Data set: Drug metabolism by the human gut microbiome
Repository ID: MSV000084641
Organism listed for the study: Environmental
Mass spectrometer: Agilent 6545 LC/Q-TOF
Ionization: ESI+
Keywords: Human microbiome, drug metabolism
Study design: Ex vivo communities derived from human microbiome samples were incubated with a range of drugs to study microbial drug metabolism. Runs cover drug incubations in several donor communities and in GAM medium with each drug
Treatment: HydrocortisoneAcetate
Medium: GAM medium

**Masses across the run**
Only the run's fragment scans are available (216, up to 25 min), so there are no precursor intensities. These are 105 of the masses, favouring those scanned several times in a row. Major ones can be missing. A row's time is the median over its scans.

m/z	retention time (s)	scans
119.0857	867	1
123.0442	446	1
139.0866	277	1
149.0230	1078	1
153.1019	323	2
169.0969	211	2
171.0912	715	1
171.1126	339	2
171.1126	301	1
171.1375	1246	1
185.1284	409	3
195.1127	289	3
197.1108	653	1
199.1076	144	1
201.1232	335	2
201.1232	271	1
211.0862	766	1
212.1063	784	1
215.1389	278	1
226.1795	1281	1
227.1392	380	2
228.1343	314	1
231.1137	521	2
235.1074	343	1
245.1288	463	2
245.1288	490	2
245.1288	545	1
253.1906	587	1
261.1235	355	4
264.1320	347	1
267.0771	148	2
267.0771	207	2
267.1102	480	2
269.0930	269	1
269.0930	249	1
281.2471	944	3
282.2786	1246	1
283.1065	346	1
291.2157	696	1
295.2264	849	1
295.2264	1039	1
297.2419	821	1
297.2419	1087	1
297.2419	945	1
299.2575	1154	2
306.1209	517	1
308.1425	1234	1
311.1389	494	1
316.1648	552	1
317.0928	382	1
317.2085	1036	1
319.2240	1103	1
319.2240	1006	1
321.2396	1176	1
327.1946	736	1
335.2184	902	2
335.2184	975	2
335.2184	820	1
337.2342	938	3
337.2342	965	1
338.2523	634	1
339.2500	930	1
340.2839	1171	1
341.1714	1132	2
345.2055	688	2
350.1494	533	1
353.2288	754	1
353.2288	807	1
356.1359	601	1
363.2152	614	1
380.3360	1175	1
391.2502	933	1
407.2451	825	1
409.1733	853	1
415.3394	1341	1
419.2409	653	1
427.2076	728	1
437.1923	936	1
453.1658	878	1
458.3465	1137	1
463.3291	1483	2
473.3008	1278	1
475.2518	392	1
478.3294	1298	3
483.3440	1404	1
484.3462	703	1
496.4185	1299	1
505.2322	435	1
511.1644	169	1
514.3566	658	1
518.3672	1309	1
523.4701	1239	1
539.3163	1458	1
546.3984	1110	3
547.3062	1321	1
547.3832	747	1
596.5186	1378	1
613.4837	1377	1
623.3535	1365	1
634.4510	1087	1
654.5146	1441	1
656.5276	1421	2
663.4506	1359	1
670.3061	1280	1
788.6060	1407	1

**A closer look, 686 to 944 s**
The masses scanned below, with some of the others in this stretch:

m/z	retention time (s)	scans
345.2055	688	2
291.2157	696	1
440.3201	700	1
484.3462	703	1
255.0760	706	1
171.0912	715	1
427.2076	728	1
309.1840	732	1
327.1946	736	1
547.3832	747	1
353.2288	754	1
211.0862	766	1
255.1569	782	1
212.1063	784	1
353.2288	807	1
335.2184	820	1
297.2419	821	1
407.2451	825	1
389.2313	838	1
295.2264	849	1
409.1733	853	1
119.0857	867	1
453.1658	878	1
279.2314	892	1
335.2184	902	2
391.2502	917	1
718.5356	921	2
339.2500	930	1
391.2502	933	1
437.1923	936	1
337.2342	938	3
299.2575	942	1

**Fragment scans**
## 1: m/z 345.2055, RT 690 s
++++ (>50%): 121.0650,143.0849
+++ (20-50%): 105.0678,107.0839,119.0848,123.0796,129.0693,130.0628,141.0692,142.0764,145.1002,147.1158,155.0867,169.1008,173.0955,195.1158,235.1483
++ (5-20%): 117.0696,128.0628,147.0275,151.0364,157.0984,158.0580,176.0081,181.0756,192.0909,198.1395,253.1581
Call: The ion is C21H29O4+. (p = 1.00). Class: Steroids and steroid derivatives.
Peaks:
  107.0839: C8H11+
  117.0696: C9H9+
  119.0848: C9H11+
  121.0650: C8H9O+
  123.0796: C8H11O+
  129.0693: C10H9+
  141.0692: C11H9+
  143.0849: C11H11+
  145.1002: C11H13+
  147.1158: C11H15+ (loss of C10H14O4)
  169.1008: C13H13+ (loss of C8H16O4)
  173.0955: C12H13O+ (loss of C9H16O3)
  195.1158: C15H15+ (loss of C6H14O4)
  235.1483: C18H19+
  253.1581: C18H21O+ (loss of C3H8O3)

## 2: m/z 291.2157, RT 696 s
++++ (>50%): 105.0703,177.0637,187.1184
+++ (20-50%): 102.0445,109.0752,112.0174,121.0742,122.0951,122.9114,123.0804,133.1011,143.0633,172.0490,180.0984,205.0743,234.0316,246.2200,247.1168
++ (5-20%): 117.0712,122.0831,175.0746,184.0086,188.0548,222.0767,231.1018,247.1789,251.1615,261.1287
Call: By mass alone: 133.1011 C10H13+, 105.0703 C8H9+. No formula scored well. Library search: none.

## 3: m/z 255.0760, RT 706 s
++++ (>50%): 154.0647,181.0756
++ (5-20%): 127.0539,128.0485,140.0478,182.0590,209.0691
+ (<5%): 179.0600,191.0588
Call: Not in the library, but it fragments like methyl 1-oxo-4-(1H-pyrrol-2-yl)-2H-isoquinoline-3-carboxylate (COC(=O)c1[nH]c(=O)c2ccccc2c1-c1ccc[nH]1) offset by -14.0157 = -CH2. 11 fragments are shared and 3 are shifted. Formula C14H10N2O3, [M+H]+. The link is tentative.
Peaks:
  127.0539: C10H7+ (loss of C4H4N2O3)
  128.0485: C9H6N+ (loss of C5H5NO3)
  140.0478: C10H6N+ (loss of C4H5NO3)
  154.0647: C11H8N+ (loss of C3H3NO3)
  179.0600: C12H7N2+ (loss of C2H4O3)
  181.0756: C12H9N2+ (loss of C2H2O3)
  191.0588: C13H7N2+ (loss of CH2O2 + H2O)
  209.0691: C13H9N2O+ (loss of CH2O2)

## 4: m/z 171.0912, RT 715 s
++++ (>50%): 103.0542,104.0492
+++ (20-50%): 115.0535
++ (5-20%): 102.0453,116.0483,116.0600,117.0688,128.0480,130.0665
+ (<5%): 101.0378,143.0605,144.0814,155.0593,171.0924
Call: Ion formula probably C11H11N2+. (p = 0.51).
Peaks:
  101.0378: C8H5+ (loss of C3H6N2)
  103.0542: C8H7+ (loss of C3H4N2)
  104.0492: C7H6N+ (loss of C4H5N)
  115.0535: C9H7+ (loss of C2H4N2)
  116.0483: C8H6N+ (loss of C3H5N)
  117.0688: C9H9+ (loss of C2H2N2)
  128.0480: C9H6N+ (loss of C2H5N)
  143.0605: C9H7N2+ (loss of C2H4)
  144.0814: C10H10N+ (loss of HCN)
  155.0593: C10H7N2+ (loss of CH4)
  171.0924: C11H11N2+ (precursor)

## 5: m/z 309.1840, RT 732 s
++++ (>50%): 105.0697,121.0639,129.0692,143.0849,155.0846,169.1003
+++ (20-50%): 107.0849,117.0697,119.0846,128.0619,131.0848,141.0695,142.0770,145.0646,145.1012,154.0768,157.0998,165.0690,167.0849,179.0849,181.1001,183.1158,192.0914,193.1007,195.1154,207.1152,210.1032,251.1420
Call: The ion is C21H25O2+. (p = 0.99).
Peaks:
  105.0697: C8H9+
  107.0849: C8H11+
  117.0697: C9H9+ (loss of C12H16O2)
  119.0846: C9H11+ (loss of C12H14O2)
  121.0639: C8H9O+ (loss of C13H16O)
  129.0692: C10H9+ (loss of C11H16O2)
  131.0848: C10H11+ (loss of C11H14O2)
  141.0695: C11H9+ (loss of C10H16O2)
  143.0849: C11H11+ (loss of C10H14O2)
  145.0646: C10H9O+ (loss of C11H16O)
  145.1012: C11H13+ (loss of C10H12O2)
  155.0846: C12H11+ (loss of C9H14O2)
  157.0998: C12H13+ (loss of C9H12O2)
  165.0690: C13H9+ (loss of C8H16O2)
  167.0849: C13H11+ (loss of C8H14O2)
  169.1003: C13H13+ (loss of C8H12O2)
  179.0849: C14H11+ (loss of C7H14O2)
  181.1001: C14H13+ (loss of C7H12O2)
  183.1158: C14H15+ (loss of C7H10O2)
  193.1007: C15H13+ (loss of C6H12O2)
  195.1154: C15H15+ (loss of C6H10O2)
  207.1152: C16H15+ (loss of C5H10O2)
  251.1420: C18H19O+ (loss of C3H6O)

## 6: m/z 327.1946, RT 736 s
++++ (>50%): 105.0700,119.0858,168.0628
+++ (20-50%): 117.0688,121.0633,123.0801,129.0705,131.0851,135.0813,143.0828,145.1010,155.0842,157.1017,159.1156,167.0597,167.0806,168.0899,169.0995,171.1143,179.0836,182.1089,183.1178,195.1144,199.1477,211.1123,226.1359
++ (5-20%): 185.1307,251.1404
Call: Ion formula probably C21H27O3+. (p = 0.83).
Peaks:
  105.0700: C8H9+
  117.0688: C9H9+
  119.0858: C9H11+
  121.0633: C8H9O+
  123.0801: C8H11O+
  129.0705: C10H9+ (loss of C11H18O3)
  131.0851: C10H11+ (loss of C11H16O3)
  135.0813: C9H11O+ (loss of C12H16O2)
  145.1010: C11H13+ (loss of C10H14O3)
  155.0842: C12H11+ (loss of C9H16O3)
  157.1017: C12H13+ (loss of C9H14O3)
  159.1156: C12H15+ (loss of C9H12O3)
  169.0995: C13H13+ (loss of C8H14O3)
  179.0836: C14H11+ (loss of C7H16O3)
  185.1307: C14H17+ (loss of C7H10O3)
  195.1144: C15H15+ (loss of C6H12O3)
  199.1477: C15H19+ (loss of C6H8O3)
  211.1123: C15H15O+ (loss of C6H12O2)
  251.1404: C18H19O+ (loss of C3H8O2)

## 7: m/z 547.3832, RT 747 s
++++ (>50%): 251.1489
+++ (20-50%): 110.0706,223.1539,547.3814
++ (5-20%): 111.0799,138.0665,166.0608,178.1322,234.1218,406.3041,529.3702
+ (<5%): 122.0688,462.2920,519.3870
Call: Ion formula probably C30H51N4O5+. (p = 0.88).
Peaks:
  110.0706: C5H8N3+
  111.0799: C7H11O+
  138.0665: C6H8N3O+
  166.0608: C7H8N3O2+
  178.1322: C10H16N3+
  234.1218: C12H16N3O2+
  251.1489: C12H19N4O2+
  406.3041: C23H40N3O3+ (loss of C7H11NO2)
  462.2920: C25H40N3O5+ (loss of C5H11N)
  519.3870: C29H51N4O4+ (loss of CO)
  529.3702: C30H49N4O4+ (loss of H2O)
  547.3814: C30H51N4O5+ (precursor)

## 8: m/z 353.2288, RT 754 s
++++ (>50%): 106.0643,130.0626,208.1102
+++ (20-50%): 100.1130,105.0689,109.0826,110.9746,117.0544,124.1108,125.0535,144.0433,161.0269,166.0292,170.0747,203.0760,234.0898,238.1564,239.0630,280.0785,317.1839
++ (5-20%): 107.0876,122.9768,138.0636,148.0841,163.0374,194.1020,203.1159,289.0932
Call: By mass alone: 117.0544 C5H9O3+, 100.1130 C6H14N+. No formula scored well. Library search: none.

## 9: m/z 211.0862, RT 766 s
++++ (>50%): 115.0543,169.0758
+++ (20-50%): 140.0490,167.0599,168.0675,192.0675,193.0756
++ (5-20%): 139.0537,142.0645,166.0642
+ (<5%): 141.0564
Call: Likely formula C13H10N2O ([M+H]+, ion C13H11N2O+). (p = 0.89).
Peaks:
  115.0543: C9H7+ (loss of C4H4N2O)
  139.0537: C11H7+ (loss of C2H4N2O)
  140.0490: C10H6N+ (loss of C3H5NO)
  142.0645: C10H8N+ (loss of C3H3NO)
  166.0642: C12H8N+ (loss of CH3NO)
  167.0599: C11H7N2+ (loss of C2H4O)
  169.0758: C11H9N2+ (loss of C2H2O)
  193.0756: C13H9N2+ (loss of H2O)

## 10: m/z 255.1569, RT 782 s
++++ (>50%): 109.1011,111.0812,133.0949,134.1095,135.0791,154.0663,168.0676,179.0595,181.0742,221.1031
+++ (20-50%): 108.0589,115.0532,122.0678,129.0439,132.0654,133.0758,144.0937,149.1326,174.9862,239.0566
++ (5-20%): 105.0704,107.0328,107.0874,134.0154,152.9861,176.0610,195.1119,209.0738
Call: By mass alone: 149.1326 C11H17+, 109.1011 C8H13+. Formula candidates: C14H23O4+, score 0.08. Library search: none.

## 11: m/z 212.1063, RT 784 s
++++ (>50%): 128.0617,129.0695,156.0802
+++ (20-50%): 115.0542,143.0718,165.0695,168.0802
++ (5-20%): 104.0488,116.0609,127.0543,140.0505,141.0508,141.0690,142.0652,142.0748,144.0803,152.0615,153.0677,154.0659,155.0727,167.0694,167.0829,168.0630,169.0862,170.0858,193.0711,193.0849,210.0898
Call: Formula candidates: C14H14NO+, score 0.87. If right, neutral C14H13NO, [M+H]+. Under C14H14NO+: fragments: 168.0802 C12H10N+, 165.0695 C13H9+, 156.0802 C11H10N+, 154.0659 C11H8N+, 144.0803 C10H10N+, 142.0652 C10H8N+, 141.0690 C11H9+, 129.0695 C10H9+, 127.0543 C10H7+, 115.0542 C9H7+, 104.0488 C7H6N+. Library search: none.

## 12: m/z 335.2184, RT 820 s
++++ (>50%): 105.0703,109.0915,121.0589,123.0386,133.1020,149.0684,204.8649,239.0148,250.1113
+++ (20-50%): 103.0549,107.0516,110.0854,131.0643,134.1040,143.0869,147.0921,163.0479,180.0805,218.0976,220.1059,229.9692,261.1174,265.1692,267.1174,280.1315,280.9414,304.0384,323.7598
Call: By mass alone: 105.0703 C8H9+, 103.0549 C8H7+. No formula scored well. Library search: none.

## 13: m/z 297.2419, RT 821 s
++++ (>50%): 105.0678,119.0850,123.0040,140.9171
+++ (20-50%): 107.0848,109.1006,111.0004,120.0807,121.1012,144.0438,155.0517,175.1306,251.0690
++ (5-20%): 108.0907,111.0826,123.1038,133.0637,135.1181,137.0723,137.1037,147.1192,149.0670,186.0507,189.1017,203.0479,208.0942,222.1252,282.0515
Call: By mass alone: 121.1012 C9H13+, 109.1006 C8H13+. No formula scored well. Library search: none.

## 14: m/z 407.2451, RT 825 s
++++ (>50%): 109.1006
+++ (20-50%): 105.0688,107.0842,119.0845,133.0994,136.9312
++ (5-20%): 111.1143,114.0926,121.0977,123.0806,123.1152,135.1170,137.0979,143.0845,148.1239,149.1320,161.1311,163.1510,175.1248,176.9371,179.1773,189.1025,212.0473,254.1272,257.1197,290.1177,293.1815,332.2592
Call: By mass alone: 149.1320 C11H17+, 135.1170 C10H15+, 109.1006 C8H13+. No formula scored well. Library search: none.

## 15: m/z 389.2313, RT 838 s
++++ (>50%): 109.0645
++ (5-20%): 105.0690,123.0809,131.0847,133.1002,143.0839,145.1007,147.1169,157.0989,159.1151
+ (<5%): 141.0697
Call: Likely formula C23H32O5 ([M+H]+, ion C23H33O5+). (p = 0.93). Class: Steroids and steroid derivatives.
Peaks:
  105.0690: C8H9+
  109.0645: C7H9O+
  123.0809: C8H11O+
  131.0847: C10H11+
  133.1002: C10H13+
  141.0697: C11H9+
  143.0839: C11H11+
  145.1007: C11H13+
  147.1169: C11H15+
  159.1151: C12H15+
Chance of each structure for C23H32O5 [M+H]+:
  8% CC(=O)OCC(=O)C1(O)CCC2C3CCC4=CC(=O)CCC4(C)C3CCC21C
  4% CC12CCC(=O)C=C1CCC1C2CCC2(C)C1CCC21OCOC12COCO2
  4% Cortexolone 17-acetate, CC(=O)OC1(C(=O)CO)CCC2C3CCC4=CC(=O)CCC4(C)C3CCC21C
  84% something else

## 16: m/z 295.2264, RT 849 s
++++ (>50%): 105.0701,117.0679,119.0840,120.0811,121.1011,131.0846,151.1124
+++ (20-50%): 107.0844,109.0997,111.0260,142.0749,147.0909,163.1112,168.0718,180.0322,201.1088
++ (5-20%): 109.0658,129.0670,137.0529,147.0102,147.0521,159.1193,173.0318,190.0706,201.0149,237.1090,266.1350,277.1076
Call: Formula candidates: C18H31O3+, score 0.63. Under C18H31O3+: fragments: 163.1112 C11H15O+, 151.1124 C10H15O+, 131.0846 C10H11+, 121.1011 C9H13+, 119.0840 C9H11+, 109.0997 C8H13+, 109.0658 C7H9O+, 107.0844 C8H11+, 105.0701 C8H9+. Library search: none.

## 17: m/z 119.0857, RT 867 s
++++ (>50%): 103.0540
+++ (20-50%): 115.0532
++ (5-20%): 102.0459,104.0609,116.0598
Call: Ion formula probably C9H11+. The call may need more than this one scan. (p = 0.81).
Peaks:
  103.0540: C8H7+ (loss of CH4)

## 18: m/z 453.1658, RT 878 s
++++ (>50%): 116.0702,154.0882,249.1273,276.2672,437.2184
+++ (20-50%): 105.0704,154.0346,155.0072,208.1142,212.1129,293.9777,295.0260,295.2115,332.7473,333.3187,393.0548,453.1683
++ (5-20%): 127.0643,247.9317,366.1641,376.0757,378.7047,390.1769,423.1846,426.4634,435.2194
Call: By mass alone: 116.0702 C5H10NO2+, 105.0704 C8H9+. No formula scored well. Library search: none.

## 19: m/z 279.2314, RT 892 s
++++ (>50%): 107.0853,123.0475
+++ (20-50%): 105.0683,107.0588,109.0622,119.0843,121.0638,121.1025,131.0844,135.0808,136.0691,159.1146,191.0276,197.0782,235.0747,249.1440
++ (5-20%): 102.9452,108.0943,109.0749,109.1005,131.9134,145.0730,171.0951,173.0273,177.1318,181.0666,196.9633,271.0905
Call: Likely formula C18H30O2 ([M+H]+, ion C18H31O2+). Much of the strong signal is not assigned to this ion.

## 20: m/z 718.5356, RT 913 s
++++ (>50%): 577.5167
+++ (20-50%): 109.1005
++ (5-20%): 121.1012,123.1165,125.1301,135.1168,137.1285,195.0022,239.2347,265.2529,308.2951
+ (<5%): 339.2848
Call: [M+H]+ of PE 34:1, C39H76NO8P (rule-based lipid annotation).
Peaks:
  109.1005: C8H13+
  121.1012: C9H13+
  123.1165: C9H15+
  135.1168: C10H15+
  239.2347: C16H31O+
  265.2529: C18H33O+
  308.2951: C20H38NO+
  577.5167: C37H69O4+ (loss of C2H8NO4P)

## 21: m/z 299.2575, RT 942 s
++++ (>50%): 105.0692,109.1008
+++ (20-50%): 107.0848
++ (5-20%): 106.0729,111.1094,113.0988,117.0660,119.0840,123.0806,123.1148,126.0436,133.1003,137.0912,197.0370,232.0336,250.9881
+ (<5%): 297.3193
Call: Likely formula C18H34O3 ([M+H]+, ion C18H35O3+). (p = 0.70).
Peaks:
  105.0692: C8H9+
  107.0848: C8H11+
  109.1008: C8H13+ (loss of C10H22O3)
  119.0840: C9H11+
  123.0806: C8H11O+
  133.1003: C10H13+

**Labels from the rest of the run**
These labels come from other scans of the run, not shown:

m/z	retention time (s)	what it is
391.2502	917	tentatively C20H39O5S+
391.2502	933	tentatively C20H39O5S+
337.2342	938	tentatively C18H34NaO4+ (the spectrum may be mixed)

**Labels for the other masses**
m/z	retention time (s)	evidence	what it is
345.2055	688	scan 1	C21H29O4+
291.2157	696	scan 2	unknown
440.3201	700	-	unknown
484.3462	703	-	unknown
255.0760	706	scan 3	probably C14H10N2O3 [M+H]+
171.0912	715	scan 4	tentatively C11H11N2+
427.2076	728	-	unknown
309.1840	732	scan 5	C21H25O2+
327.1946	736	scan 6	tentatively C21H27O3+
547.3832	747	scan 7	tentatively C30H51N4O5+
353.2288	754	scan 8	unknown
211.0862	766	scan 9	probably C13H10N2O [M+H]+
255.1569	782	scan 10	unknown
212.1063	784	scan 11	unknown
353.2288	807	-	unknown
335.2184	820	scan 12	unknown
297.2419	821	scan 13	unknown
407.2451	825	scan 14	unknown
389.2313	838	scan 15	probably C23H32O5 [M+H]+
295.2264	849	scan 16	unknown
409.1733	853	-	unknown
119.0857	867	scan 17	tentatively C9H11+
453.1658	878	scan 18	unknown
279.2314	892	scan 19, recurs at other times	probably C18H30O2 [M+H]+ (the spectrum may be mixed) (perhaps background, or a peak's tail)
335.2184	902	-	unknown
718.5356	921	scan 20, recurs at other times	PE 34:1, C39H76NO8P [M+H]+ (perhaps background, or a peak's tail)
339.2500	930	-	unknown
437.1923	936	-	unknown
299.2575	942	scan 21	probably C18H34O3 [M+H]+